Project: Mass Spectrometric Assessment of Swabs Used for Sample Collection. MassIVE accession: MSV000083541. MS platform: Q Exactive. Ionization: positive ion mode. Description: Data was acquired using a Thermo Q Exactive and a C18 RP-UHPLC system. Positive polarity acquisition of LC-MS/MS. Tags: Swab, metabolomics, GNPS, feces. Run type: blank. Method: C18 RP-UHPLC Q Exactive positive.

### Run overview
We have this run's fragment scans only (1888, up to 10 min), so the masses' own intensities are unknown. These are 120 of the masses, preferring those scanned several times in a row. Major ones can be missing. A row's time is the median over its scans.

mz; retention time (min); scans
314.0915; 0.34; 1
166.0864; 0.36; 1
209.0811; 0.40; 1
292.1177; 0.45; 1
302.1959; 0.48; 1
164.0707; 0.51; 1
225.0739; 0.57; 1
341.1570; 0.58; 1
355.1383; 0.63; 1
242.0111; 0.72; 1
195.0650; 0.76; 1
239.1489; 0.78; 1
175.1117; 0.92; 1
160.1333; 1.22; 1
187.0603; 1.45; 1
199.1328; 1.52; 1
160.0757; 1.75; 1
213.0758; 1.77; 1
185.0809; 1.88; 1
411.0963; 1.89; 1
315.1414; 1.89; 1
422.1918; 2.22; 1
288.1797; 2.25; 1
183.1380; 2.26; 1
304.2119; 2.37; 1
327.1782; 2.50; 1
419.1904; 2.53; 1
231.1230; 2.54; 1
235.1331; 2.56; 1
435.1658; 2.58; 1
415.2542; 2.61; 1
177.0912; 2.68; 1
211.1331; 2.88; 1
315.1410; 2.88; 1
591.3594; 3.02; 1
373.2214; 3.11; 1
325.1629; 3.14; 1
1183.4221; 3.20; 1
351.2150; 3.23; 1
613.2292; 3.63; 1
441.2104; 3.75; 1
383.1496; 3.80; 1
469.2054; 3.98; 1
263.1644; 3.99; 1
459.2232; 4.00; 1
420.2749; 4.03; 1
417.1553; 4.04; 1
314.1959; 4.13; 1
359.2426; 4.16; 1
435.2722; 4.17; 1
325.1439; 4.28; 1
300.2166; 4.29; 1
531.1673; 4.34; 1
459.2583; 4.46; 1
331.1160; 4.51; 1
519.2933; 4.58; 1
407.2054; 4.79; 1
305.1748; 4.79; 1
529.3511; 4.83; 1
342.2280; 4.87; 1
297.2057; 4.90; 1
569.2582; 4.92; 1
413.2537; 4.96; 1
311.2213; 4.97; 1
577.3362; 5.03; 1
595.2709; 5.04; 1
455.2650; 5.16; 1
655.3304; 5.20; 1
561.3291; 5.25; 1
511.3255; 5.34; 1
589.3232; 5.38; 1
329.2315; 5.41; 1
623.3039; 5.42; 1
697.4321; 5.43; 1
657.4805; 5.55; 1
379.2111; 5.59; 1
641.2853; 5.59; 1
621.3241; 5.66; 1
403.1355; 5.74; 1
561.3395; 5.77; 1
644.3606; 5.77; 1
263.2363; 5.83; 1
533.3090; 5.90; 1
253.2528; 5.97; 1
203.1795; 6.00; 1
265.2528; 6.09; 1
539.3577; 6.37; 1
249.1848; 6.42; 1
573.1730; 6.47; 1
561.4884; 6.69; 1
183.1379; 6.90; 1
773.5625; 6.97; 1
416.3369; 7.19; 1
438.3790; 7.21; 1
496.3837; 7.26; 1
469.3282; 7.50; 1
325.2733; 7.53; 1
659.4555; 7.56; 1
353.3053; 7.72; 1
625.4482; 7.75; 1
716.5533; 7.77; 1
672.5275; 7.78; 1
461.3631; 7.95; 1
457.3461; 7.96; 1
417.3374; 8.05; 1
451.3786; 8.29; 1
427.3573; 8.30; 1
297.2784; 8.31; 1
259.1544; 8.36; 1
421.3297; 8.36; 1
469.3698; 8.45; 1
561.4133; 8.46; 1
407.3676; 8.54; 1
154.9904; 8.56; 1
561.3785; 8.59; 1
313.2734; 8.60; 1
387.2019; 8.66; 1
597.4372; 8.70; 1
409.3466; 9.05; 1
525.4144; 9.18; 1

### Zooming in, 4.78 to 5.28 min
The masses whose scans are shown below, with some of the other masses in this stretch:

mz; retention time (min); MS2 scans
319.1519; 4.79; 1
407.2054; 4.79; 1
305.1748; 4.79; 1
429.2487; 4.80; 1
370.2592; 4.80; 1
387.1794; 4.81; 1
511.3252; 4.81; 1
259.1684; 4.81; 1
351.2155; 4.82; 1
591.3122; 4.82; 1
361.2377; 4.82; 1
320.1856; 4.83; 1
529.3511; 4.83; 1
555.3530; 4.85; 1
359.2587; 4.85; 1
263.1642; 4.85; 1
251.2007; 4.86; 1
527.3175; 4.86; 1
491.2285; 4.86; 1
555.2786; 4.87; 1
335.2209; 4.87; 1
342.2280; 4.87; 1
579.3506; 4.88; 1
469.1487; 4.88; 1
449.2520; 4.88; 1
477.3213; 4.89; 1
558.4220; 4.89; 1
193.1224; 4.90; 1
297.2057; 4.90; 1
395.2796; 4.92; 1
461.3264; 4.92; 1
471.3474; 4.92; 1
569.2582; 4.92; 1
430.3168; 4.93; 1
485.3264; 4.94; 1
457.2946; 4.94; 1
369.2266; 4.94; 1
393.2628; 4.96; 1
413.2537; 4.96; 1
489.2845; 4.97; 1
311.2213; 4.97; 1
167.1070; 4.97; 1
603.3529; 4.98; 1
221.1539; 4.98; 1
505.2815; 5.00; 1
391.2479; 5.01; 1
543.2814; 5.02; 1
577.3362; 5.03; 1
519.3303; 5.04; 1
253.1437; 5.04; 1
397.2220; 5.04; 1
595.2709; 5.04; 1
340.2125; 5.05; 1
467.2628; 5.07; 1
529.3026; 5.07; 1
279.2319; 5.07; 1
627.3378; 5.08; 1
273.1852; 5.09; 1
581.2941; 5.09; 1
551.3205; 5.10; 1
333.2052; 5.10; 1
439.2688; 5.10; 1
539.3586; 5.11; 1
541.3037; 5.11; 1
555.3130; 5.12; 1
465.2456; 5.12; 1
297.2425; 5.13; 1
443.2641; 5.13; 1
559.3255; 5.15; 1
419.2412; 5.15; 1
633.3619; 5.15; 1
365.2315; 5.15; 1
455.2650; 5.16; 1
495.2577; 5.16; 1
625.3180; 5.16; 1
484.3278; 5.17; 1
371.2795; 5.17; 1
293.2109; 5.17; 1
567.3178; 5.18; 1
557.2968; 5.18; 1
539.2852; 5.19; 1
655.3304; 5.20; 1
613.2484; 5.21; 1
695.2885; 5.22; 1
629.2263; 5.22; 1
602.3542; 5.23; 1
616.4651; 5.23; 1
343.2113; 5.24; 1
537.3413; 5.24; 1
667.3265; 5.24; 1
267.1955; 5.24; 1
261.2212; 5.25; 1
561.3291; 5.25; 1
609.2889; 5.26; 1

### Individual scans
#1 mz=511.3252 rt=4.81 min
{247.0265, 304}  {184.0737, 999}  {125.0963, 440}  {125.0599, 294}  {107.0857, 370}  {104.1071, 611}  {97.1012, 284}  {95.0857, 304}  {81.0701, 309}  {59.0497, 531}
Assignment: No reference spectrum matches. No formula scored well. Fragments with one fitting formula: 125.0599 C7H9O2+, 107.0857 C8H11+, 104.1071 C5H14NO+, 97.1012 C7H13+, 95.0857 C7H11+, 81.0701 C6H9+, 59.0497 C3H7O+. Often a marker: 104.1071 (choline); isomers are possible.

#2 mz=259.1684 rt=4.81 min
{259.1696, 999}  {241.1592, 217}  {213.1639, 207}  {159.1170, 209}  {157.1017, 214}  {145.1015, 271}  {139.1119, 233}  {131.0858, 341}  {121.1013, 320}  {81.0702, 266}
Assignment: Ion formula C17H23O2+; adduct and structure open. (p = 1.00).
Annotated peaks: 81.0702 C6H9+ | 131.0858 C10H11+ | 139.1119 C9H15O+ | 145.1015 C11H13+ | 157.1017 C12H13+ | 159.1170 C12H15+ | 213.1639 C16H21+ (CH2O2 lost) | 241.1592 C17H21O+ (H2O lost) | 259.1696 C17H23O2+ (precursor)

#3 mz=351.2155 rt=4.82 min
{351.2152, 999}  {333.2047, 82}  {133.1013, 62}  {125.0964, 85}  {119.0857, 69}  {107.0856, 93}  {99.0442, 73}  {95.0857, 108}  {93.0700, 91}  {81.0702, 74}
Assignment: Ion formula probably C20H31O5+. (p = 0.75).
Annotated peaks: 81.0702 C6H9+ | 93.0700 C7H9+ | 95.0857 C7H11+ | 99.0442 C5H7O2+ | 107.0856 C8H11+ | 119.0857 C9H11+ | 351.2152 C20H31O5+ (precursor)

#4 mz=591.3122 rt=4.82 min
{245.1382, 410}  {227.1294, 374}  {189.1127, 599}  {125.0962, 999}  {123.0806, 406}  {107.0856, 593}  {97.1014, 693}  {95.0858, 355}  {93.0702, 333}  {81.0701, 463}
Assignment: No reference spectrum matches. Candidate ion formulas, none certain: C27H47N2O12+ 0.25. Fragments with one fitting formula: 107.0856 C8H11+, 97.1014 C7H13+, 95.0858 C7H11+, 93.0702 C7H9+, 81.0701 C6H9+.

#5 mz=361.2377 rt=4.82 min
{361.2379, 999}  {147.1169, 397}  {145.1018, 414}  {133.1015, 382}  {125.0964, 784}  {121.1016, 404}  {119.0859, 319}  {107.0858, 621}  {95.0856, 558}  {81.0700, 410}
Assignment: Ion formula C22H33O4+; adduct and structure open. (p = 0.97).
Annotated peaks: 81.0700 C6H9+ | 95.0856 C7H11+ | 107.0858 C8H11+ | 119.0859 C9H11+ | 145.1018 C11H13+ | 147.1169 C11H15+ | 361.2379 C22H33O4+ (precursor)

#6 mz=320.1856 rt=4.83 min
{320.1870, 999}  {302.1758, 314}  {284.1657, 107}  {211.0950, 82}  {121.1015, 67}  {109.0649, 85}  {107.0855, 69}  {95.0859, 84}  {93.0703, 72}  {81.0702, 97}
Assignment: Ion formula C18H26NO4+; adduct and structure open. (p = 0.98).
Annotated peaks: 81.0702 C6H9+ | 93.0703 C7H9+ | 95.0859 C7H11+ | 107.0855 C8H11+ | 109.0649 C7H9O+ | 284.1657 C18H22NO2+ (2 H2O lost) | 302.1758 C18H24NO3+ (H2O lost) | 320.1870 C18H26NO4+ (precursor)

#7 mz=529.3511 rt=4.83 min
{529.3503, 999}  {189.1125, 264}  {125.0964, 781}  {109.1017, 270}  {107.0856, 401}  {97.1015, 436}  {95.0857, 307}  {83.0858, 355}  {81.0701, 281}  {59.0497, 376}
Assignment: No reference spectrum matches. Candidate ion formulas, none certain: C32H49O6+ 0.54. Under C32H49O6+: fragment formulas: 189.1125 C9H17O4+, 109.1017 C8H13+, 107.0856 C8H11+, 97.1015 C7H13+, 95.0857 C7H11+, 83.0858 C6H11+, 81.0701 C6H9+, 59.0497 C3H7O+.

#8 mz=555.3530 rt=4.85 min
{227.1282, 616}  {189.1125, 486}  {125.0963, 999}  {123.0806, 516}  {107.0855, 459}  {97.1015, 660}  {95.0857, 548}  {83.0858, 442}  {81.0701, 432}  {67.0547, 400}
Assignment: Ion formula probably C30H51O9+. (p = 0.56).
Annotated peaks: 67.0547 C5H7+ | 81.0701 C6H9+ | 83.0858 C6H11+ | 95.0857 C7H11+ | 97.1015 C7H13+ | 107.0855 C8H11+ | 189.1125 C9H17O4+ | 227.1282 C12H19O4+

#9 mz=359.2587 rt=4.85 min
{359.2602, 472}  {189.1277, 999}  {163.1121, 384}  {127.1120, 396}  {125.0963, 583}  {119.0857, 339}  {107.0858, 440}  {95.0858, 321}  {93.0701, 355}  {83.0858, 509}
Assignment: Ion formula probably C23H35O3+. (p = 0.78).
Annotated peaks: 83.0858 C6H11+ | 93.0701 C7H9+ | 95.0858 C7H11+ | 107.0858 C8H11+ | 119.0857 C9H11+ | 127.1120 C8H15O+ | 163.1121 C11H15O+ | 189.1277 C13H17O+ | 359.2602 C23H35O3+ (precursor)

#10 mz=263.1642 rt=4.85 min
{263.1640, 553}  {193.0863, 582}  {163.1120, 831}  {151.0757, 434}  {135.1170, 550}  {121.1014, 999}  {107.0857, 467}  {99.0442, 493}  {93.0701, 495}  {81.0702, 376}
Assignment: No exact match. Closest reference: FA 18:3;O2 ([M+H-H2O]+ 293.2111), shifted by -30.0470 (-C2H6). Ion formula C16H23O3+. The scaffold is a hypothesis.
Annotated peaks: 81.0702 C6H9+ | 93.0701 C7H9+ | 107.0857 C8H11+ | 135.1170 C10H15+ | 163.1120 C11H15O+ | 193.0863 C11H13O3+ (C5H10 lost) | 263.1640 C16H23O3+ (precursor)

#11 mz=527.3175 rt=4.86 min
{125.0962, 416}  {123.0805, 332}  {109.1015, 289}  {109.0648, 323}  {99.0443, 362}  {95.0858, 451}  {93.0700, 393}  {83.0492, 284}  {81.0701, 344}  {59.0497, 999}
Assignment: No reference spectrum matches. Candidate ion formulas, none certain: C23H47N2O11+ 0.30. Fragments with one fitting formula: 109.1015 C8H13+, 99.0443 C5H7O2+, 95.0858 C7H11+, 93.0700 C7H9+, 83.0492 C5H7O+, 81.0701 C6H9+, 59.0497 C3H7O+.

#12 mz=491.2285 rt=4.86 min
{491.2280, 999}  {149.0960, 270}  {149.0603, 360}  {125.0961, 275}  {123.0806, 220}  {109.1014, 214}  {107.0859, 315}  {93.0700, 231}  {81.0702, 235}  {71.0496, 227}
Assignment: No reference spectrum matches. Candidate ion formulas, none certain: C26H35O9+ 0.78. The first would be C26H34O9 as [M+H]+. Under C26H35O9+: peaks explained: 149.0960 C10H13O+, 149.0603 C9H9O2+, 109.1014 C8H13+, 107.0859 C8H11+, 93.0700 C7H9+, 81.0702 C6H9+, 71.0496 C4H7O+.

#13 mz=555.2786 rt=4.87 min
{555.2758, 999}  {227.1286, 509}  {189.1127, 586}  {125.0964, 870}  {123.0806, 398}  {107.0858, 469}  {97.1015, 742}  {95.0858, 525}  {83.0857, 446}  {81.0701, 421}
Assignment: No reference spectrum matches. Candidate ion formulas, none certain: C28H43O11+ 0.39. Fragments with one fitting formula: 107.0858 C8H11+, 97.1015 C7H13+, 95.0858 C7H11+, 83.0857 C6H11+, 81.0701 C6H9+.

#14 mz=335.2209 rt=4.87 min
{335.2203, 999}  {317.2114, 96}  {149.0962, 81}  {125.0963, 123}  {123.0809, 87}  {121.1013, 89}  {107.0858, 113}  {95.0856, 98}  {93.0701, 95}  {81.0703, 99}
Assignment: Ion formula probably C18H32NaO4+. (p = 0.56).
Annotated peaks: 81.0703 C6H9+ | 93.0701 C7H9+ | 95.0856 C7H11+ | 107.0858 C8H11+ | 149.0962 C10H13O+ | 335.2203 C18H32NaO4+ (precursor)

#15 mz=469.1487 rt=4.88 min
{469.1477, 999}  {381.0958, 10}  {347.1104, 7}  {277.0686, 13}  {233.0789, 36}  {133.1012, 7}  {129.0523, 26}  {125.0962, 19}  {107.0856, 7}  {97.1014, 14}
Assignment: Likely formula C23H26O9 ([M+Na]+, ion C23H26NaO9+). (p = 0.77).
Annotated peaks: 97.1014 C7H13+ | 107.0856 C8H11+ | 129.0523 C4H10NaO3+ | 233.0789 C11H14NaO4+ | 277.0686 C12H14NaO6+ | 347.1104 C16H20NaO7+ | 469.1477 C23H26NaO9+ (precursor)

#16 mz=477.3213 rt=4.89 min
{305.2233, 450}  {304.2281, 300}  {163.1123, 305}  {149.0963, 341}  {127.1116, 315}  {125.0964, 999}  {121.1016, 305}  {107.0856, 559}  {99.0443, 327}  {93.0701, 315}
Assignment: Ion formula C28H45O6+; adduct and structure open. (p = 0.95).
Annotated peaks: 93.0701 C7H9+ | 99.0443 C5H7O2+ | 107.0856 C8H11+ | 127.1116 C8H15O+ | 149.0963 C10H13O+ | 163.1123 C11H15O+

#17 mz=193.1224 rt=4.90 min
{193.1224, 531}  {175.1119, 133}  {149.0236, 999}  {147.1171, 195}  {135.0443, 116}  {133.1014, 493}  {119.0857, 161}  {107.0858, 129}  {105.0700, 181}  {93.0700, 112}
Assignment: Ion formula C12H17O2+; adduct and structure open. (p = 1.00).
Candidates for C12H18O3 [M+H-H2O]+, with the chance of each: Jasmonic acid, CCC=CCC1C(=O)CCC1CC(=O)O 0.10 | other 0.90
Annotated peaks: 93.0700 C7H9+ | 105.0700 C8H9+ (C4H8O2 lost) | 107.0858 C8H11+ (C4H6O2 lost) | 119.0857 C9H11+ (C3H6O2 lost) | 135.0443 C8H7O2+ (C4H10 lost) | 147.1171 C11H15+ (CH2O2 lost) | 175.1119 C12H15O+ (H2O lost) | 193.1224 C12H17O2+ (precursor)

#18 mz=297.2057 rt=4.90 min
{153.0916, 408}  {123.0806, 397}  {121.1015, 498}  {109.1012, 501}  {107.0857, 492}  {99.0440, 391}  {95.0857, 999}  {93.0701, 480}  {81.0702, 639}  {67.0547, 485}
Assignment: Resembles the [M+H]+ spectrum of FA 18:3;O (m/z 295.2268); the precursor differs by +O -CH2. Ion C17H29O4+, neutral C17H28O4. Treat the relationship as a lead only.
Annotated peaks: 67.0547 C5H7+ | 81.0702 C6H9+ | 93.0701 C7H9+ | 95.0857 C7H11+ | 99.0440 C5H7O2+ | 107.0857 C8H11+ | 109.1012 C8H13+ | 153.0916 C9H13O2+

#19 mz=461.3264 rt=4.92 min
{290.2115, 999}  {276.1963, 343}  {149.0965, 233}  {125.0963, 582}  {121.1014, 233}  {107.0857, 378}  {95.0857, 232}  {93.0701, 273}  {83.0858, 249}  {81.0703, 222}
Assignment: Ion formula C28H45O5+; adduct and structure open. A better scan would help confirm this. (p = 0.91).
Annotated peaks: 81.0703 C6H9+ | 83.0858 C6H11+ | 93.0701 C7H9+ | 95.0857 C7H11+ | 107.0857 C8H11+ | 149.0965 C10H13O+

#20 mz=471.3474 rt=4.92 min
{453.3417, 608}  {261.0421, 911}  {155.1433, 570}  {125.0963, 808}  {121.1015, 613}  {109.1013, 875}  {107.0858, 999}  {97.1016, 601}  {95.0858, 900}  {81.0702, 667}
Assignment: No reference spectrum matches. No formula scored well. Fragments with one fitting formula: 155.1433 C10H19O+, 109.1013 C8H13+, 107.0858 C8H11+, 97.1016 C7H13+, 95.0858 C7H11+, 81.0702 C6H9+.

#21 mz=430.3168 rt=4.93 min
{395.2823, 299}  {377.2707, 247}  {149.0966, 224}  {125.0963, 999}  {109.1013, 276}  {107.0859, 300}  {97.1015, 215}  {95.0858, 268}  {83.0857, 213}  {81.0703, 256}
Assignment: Likely formula C23H40O6 ([M+NH4]+, ion C23H44NO6+). (p = 0.94).
Annotated peaks: 81.0703 C6H9+ | 83.0857 C6H11+ | 95.0858 C7H11+ | 97.1015 C7H13+ | 107.0859 C8H11+ | 109.1013 C8H13+ | 149.0966 C10H13O+ | 377.2707 C23H37O4+ (2 H2O + NH3 lost)

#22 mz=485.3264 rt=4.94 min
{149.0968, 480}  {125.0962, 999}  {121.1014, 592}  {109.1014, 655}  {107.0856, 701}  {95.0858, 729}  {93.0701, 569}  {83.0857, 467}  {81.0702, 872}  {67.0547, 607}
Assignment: Ion formula C30H45O5+; adduct and structure open. (p = 1.00).
Annotated peaks: 67.0547 C5H7+ | 81.0702 C6H9+ | 83.0857 C6H11+ | 93.0701 C7H9+ | 95.0858 C7H11+ | 107.0856 C8H11+ | 109.1014 C8H13+ | 149.0968 C10H13O+

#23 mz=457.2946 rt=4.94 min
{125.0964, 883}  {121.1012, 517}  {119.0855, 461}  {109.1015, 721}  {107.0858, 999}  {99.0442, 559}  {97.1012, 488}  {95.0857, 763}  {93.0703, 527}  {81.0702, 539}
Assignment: Ion formula C28H41O5+; adduct and structure open. (p = 0.98).
Annotated peaks: 81.0702 C6H9+ | 93.0703 C7H9+ | 95.0857 C7H11+ | 97.1012 C7H13+ | 99.0442 C5H7O2+ | 107.0858 C8H11+ | 109.1015 C8H13+ | 119.0855 C9H11+

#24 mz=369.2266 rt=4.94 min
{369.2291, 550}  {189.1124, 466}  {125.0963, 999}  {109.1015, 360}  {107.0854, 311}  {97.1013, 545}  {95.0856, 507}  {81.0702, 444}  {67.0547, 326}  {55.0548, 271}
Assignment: Ion formula probably C20H33O6+. This ion alone may not settle the call. (p = 0.81).
Annotated peaks: 55.0548 C4H7+ | 67.0547 C5H7+ | 81.0702 C6H9+ | 95.0856 C7H11+ | 97.1013 C7H13+ | 107.0854 C8H11+ | 109.1015 C8H13+ | 189.1124 C9H17O4+ | 369.2291 C20H33O6+ (precursor)

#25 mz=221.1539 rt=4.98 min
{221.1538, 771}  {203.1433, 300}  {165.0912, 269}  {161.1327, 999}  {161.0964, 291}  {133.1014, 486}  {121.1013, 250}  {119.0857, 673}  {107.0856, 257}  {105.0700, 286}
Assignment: Ion formula C14H21O2+; adduct and structure open. (p = 1.00).
Annotated peaks: 105.0700 C8H9+ | 107.0856 C8H11+ | 119.0857 C9H11+ | 161.0964 C11H13O+ (C3H8O lost) | 161.1327 C12H17+ (C2H4O2 lost) | 165.0912 C10H13O2+ (C4H8 lost) | 203.1433 C14H19O+ (H2O lost) | 221.1538 C14H21O2+ (precursor)

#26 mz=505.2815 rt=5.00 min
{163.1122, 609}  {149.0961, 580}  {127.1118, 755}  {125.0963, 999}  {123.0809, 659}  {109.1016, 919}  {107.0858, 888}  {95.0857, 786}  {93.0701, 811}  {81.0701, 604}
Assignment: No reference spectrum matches. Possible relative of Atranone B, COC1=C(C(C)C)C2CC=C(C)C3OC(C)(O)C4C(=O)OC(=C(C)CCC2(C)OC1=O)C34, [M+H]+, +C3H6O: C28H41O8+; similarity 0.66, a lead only. Candidate ion formulas, none certain: C28H41O8+ 0.29. Fragments with one fitting formula: 163.1122 C11H15O+, 109.1016 C8H13+, 107.0858 C8H11+, 95.0857 C7H11+, 93.0701 C7H9+, 81.0701 C6H9+.

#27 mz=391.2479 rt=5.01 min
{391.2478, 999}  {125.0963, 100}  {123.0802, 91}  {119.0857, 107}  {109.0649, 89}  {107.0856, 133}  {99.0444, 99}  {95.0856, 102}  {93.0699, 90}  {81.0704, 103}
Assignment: Ion formula probably C23H35O5+. (p = 0.86).
Annotated peaks: 81.0704 C6H9+ | 93.0699 C7H9+ | 95.0856 C7H11+ | 99.0444 C5H7O2+ | 107.0856 C8H11+ | 109.0649 C7H9O+ | 119.0857 C9H11+ | 391.2478 C23H35O5+ (precursor)

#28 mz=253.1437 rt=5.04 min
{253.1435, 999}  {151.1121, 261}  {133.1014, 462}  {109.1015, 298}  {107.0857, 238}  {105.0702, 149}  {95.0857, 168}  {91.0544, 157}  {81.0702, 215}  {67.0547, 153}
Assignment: Ion formula C14H21O4+; adduct and structure open. (p = 0.99).
Annotated peaks: 67.0547 C5H7+ | 81.0702 C6H9+ | 91.0544 C7H7+ | 95.0857 C7H11+ | 105.0702 C8H9+ | 107.0857 C8H11+ | 109.1015 C8H13+ | 151.1121 C10H15O+ | 253.1435 C14H21O4+ (precursor)

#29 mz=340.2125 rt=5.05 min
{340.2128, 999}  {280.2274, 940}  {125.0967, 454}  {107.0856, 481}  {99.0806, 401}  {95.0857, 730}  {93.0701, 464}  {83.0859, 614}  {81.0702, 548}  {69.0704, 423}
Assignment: Ion formula C18H30NO5+; adduct and structure open. (p = 0.91).
Annotated peaks: 69.0704 C5H9+ | 81.0702 C6H9+ | 83.0859 C6H11+ | 93.0701 C7H9+ | 95.0857 C7H11+ | 99.0806 C6H11O+ | 107.0856 C8H11+ | 340.2128 C18H30NO5+ (precursor)

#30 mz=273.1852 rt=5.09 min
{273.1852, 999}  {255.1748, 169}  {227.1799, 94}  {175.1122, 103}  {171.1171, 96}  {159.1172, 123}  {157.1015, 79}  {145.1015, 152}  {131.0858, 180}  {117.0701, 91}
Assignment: Ion formula C18H25O2+; adduct and structure open. (p = 1.00).
Annotated peaks: 117.0701 C9H9+ | 131.0858 C10H11+ | 145.1015 C11H13+ | 157.1015 C12H13+ | 159.1172 C12H15+ | 171.1171 C13H15+ | 175.1122 C12H15O+ (C6H10O lost) | 227.1799 C17H23+ (CH2O2 lost) | 255.1748 C18H23O+ (H2O lost) | 273.1852 C18H25O2+ (precursor)

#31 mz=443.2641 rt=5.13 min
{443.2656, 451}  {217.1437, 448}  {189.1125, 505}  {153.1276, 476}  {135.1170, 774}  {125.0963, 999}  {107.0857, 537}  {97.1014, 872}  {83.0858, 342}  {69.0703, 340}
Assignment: Ion formula C23H39O8+; adduct and structure open. (p = 0.93).
Annotated peaks: 69.0703 C5H9+ | 83.0858 C6H11+ | 97.1014 C7H13+ | 107.0857 C8H11+ | 135.1170 C10H15+ | 153.1276 C10H17O+ | 189.1125 C9H17O4+ | 217.1437 C11H21O4+ | 443.2656 C23H39O8+ (precursor)

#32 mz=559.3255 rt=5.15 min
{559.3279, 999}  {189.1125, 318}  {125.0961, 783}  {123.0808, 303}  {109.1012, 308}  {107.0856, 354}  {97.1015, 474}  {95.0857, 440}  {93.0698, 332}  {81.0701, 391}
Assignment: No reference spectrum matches. No formula scored well. Fragments with one fitting formula: 109.1012 C8H13+, 107.0856 C8H11+, 97.1015 C7H13+, 95.0857 C7H11+, 93.0698 C7H9+, 81.0701 C6H9+.

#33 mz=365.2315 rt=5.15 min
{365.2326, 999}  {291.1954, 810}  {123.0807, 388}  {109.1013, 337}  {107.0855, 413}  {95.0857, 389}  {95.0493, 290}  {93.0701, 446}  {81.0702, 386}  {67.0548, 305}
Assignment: Precursor ion composition C21H33O5+; no structure assigned.
Annotated peaks: 67.0548 C5H7+ | 81.0702 C6H9+ | 93.0701 C7H9+ | 95.0493 C6H7O+ | 95.0857 C7H11+ | 107.0855 C8H11+ | 109.1013 C8H13+ | 291.1954 C18H27O3+ (C3H6O2 lost) | 365.2326 C21H33O5+ (precursor)

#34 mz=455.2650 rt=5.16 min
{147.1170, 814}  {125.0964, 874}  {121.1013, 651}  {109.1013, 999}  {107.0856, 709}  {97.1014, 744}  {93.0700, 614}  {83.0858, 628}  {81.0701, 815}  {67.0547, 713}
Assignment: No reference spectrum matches. Candidate ion formulas, none certain: C24H39O8+ 0.50; C25H35N4O4+ 0.29. Under C24H39O8+: assigned product ions: 147.1170 C11H15+, 109.1013 C8H13+, 107.0856 C8H11+, 97.1014 C7H13+, 93.0700 C7H9+, 83.0858 C6H11+, 81.0701 C6H9+, 67.0547 C5H7+.

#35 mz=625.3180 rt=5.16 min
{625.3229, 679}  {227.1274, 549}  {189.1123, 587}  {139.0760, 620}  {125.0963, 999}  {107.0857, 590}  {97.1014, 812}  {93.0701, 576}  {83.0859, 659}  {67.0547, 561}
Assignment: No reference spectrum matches. Candidate ion formulas, none certain: C27H49N2O14+ 0.18. Fragments with one fitting formula: 107.0857 C8H11+, 97.1014 C7H13+, 93.0701 C7H9+, 83.0859 C6H11+, 67.0547 C5H7+.

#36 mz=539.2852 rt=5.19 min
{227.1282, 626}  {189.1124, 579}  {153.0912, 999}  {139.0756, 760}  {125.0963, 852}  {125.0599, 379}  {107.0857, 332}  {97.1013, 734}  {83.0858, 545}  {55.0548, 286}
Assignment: Ion formula C28H43O10+; adduct and structure open. (p = 0.93).
Annotated peaks: 55.0548 C4H7+ | 83.0858 C6H11+ | 97.1013 C7H13+ | 107.0857 C8H11+ | 125.0599 C7H9O2+ | 139.0756 C8H11O2+ | 153.0912 C9H13O2+ | 189.1124 C9H17O4+ | 227.1282 C12H19O4+

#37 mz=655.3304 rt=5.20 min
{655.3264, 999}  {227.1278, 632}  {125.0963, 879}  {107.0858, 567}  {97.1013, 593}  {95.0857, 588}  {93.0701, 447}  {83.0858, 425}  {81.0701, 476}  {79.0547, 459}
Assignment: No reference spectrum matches. No formula scored well. Fragments with one fitting formula: 107.0858 C8H11+, 97.1013 C7H13+, 95.0857 C7H11+, 93.0701 C7H9+, 83.0858 C6H11+, 81.0701 C6H9+, 79.0547 C6H7+.

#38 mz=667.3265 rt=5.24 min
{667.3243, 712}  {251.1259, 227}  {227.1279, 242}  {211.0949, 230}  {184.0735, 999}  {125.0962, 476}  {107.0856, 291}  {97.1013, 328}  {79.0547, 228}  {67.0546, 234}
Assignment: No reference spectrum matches. No formula scored well. Fragments with one fitting formula: 107.0856 C8H11+, 97.1013 C7H13+, 79.0547 C6H7+, 67.0546 C5H7+.

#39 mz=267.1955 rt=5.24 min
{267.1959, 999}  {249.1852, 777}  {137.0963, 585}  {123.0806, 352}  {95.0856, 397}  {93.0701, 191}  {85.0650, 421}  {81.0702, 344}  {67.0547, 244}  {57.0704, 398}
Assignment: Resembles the [M+H]+ spectrum of FA 18:3;O (m/z 295.2268); the precursor differs by -C2H4. Formula C16H26O3, [M+H]+. Likely change: C2H4 fewer (chain two carbons shorter). The formula is firmer than the structure.
Annotated peaks: 57.0704 C4H9+ | 67.0547 C5H7+ | 81.0702 C6H9+ | 85.0650 C5H9O+ | 93.0701 C7H9+ | 95.0856 C7H11+ | 137.0963 C9H13O+ | 249.1852 C16H25O2+ (H2O lost) | 267.1959 C16H27O3+ (precursor)

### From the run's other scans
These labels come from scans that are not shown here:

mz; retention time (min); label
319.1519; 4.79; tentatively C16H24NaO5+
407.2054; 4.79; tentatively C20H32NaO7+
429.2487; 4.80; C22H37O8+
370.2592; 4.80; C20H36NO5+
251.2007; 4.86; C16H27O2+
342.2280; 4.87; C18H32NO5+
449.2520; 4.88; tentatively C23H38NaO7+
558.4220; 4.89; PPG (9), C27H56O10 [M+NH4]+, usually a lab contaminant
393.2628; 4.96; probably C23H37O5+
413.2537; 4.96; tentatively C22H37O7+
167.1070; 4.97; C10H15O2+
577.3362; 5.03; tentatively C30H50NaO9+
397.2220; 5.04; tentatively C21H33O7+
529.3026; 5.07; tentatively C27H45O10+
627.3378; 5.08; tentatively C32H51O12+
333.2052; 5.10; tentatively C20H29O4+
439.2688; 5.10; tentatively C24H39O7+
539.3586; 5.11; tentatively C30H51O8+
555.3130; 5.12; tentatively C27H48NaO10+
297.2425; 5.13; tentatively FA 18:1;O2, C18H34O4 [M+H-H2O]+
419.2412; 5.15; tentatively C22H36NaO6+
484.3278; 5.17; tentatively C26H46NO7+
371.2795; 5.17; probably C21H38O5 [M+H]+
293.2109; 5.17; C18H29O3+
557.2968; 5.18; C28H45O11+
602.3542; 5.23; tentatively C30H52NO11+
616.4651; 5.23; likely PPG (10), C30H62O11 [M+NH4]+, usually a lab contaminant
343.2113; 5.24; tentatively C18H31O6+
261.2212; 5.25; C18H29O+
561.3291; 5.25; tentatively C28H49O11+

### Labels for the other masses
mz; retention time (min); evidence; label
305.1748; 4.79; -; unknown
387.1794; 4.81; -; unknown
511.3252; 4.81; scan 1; unknown
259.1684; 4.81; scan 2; C17H23O2+
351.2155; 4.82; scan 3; tentatively C20H31O5+
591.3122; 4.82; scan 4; unknown
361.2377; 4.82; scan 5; C22H33O4+
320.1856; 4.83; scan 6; C18H26NO4+
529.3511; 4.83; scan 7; unknown
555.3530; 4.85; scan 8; tentatively C30H51O9+
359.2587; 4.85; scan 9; tentatively C23H35O3+
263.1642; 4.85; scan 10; C16H23O3+
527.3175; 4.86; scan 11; unknown
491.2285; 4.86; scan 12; unknown
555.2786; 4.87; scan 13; unknown
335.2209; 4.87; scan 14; tentatively C18H32NaO4+
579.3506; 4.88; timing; probably [M+K]+ of the molecule that gives 558.4220 (PPG (9)), usually a lab contaminant
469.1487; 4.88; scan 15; probably C23H26O9 [M+Na]+
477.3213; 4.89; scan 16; C28H45O6+
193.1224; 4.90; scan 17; C12H17O2+
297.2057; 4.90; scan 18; probably C17H28O4 [M+H]+
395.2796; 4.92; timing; probably [M+H-H2O]+ of the molecule that gives 430.3168 (C23H40O6)
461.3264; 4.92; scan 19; probably C28H45O5+
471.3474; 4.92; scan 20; unknown
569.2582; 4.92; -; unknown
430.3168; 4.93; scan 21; probably C23H40O6 [M+NH4]+
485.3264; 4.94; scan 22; C30H45O5+
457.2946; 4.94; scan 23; C28H41O5+
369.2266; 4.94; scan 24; tentatively C20H33O6+
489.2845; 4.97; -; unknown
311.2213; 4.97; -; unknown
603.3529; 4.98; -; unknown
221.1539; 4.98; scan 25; C14H21O2+
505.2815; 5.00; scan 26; unknown
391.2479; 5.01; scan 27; tentatively C23H35O5+
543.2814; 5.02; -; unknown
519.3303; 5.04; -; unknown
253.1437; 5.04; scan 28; C14H21O4+
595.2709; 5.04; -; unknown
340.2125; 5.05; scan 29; C18H30NO5+
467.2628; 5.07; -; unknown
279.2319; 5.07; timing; probably [M+H-2H2O]+ of the molecule that gives 297.2425 (tentatively FA 18:1;O2)
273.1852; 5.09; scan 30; C18H25O2+
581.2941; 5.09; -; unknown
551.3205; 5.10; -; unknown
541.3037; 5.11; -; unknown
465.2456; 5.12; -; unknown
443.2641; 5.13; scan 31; C23H39O8+
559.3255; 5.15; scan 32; unknown
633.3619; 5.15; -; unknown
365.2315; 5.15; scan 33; C21H33O5+
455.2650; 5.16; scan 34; unknown
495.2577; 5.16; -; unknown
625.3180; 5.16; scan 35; unknown
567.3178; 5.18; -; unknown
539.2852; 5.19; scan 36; C28H43O10+
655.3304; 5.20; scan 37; unknown
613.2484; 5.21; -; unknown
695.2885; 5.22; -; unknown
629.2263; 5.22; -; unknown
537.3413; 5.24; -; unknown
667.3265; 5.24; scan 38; unknown
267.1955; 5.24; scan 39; probably C16H26O3 [M+H]+
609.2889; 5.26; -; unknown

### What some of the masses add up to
- At 4.89 min, 2 masses probably come from one molecule, PPG (9) (C27H56O10), usually a lab contaminant: 558.4220 [M+NH4]+ and 579.3506 [M+K]+.
- At 4.93 min, 2 masses probably come from one molecule, C23H40O6: 430.3168 [M+NH4]+ and 395.2796 [M+H-H2O]+.
- At 5.13 min, 2 masses probably come from one molecule, tentatively FA 18:1;O2 (C18H34O4): 297.2425 [M+H-H2O]+ and 279.2319 [M+H-2H2O]+.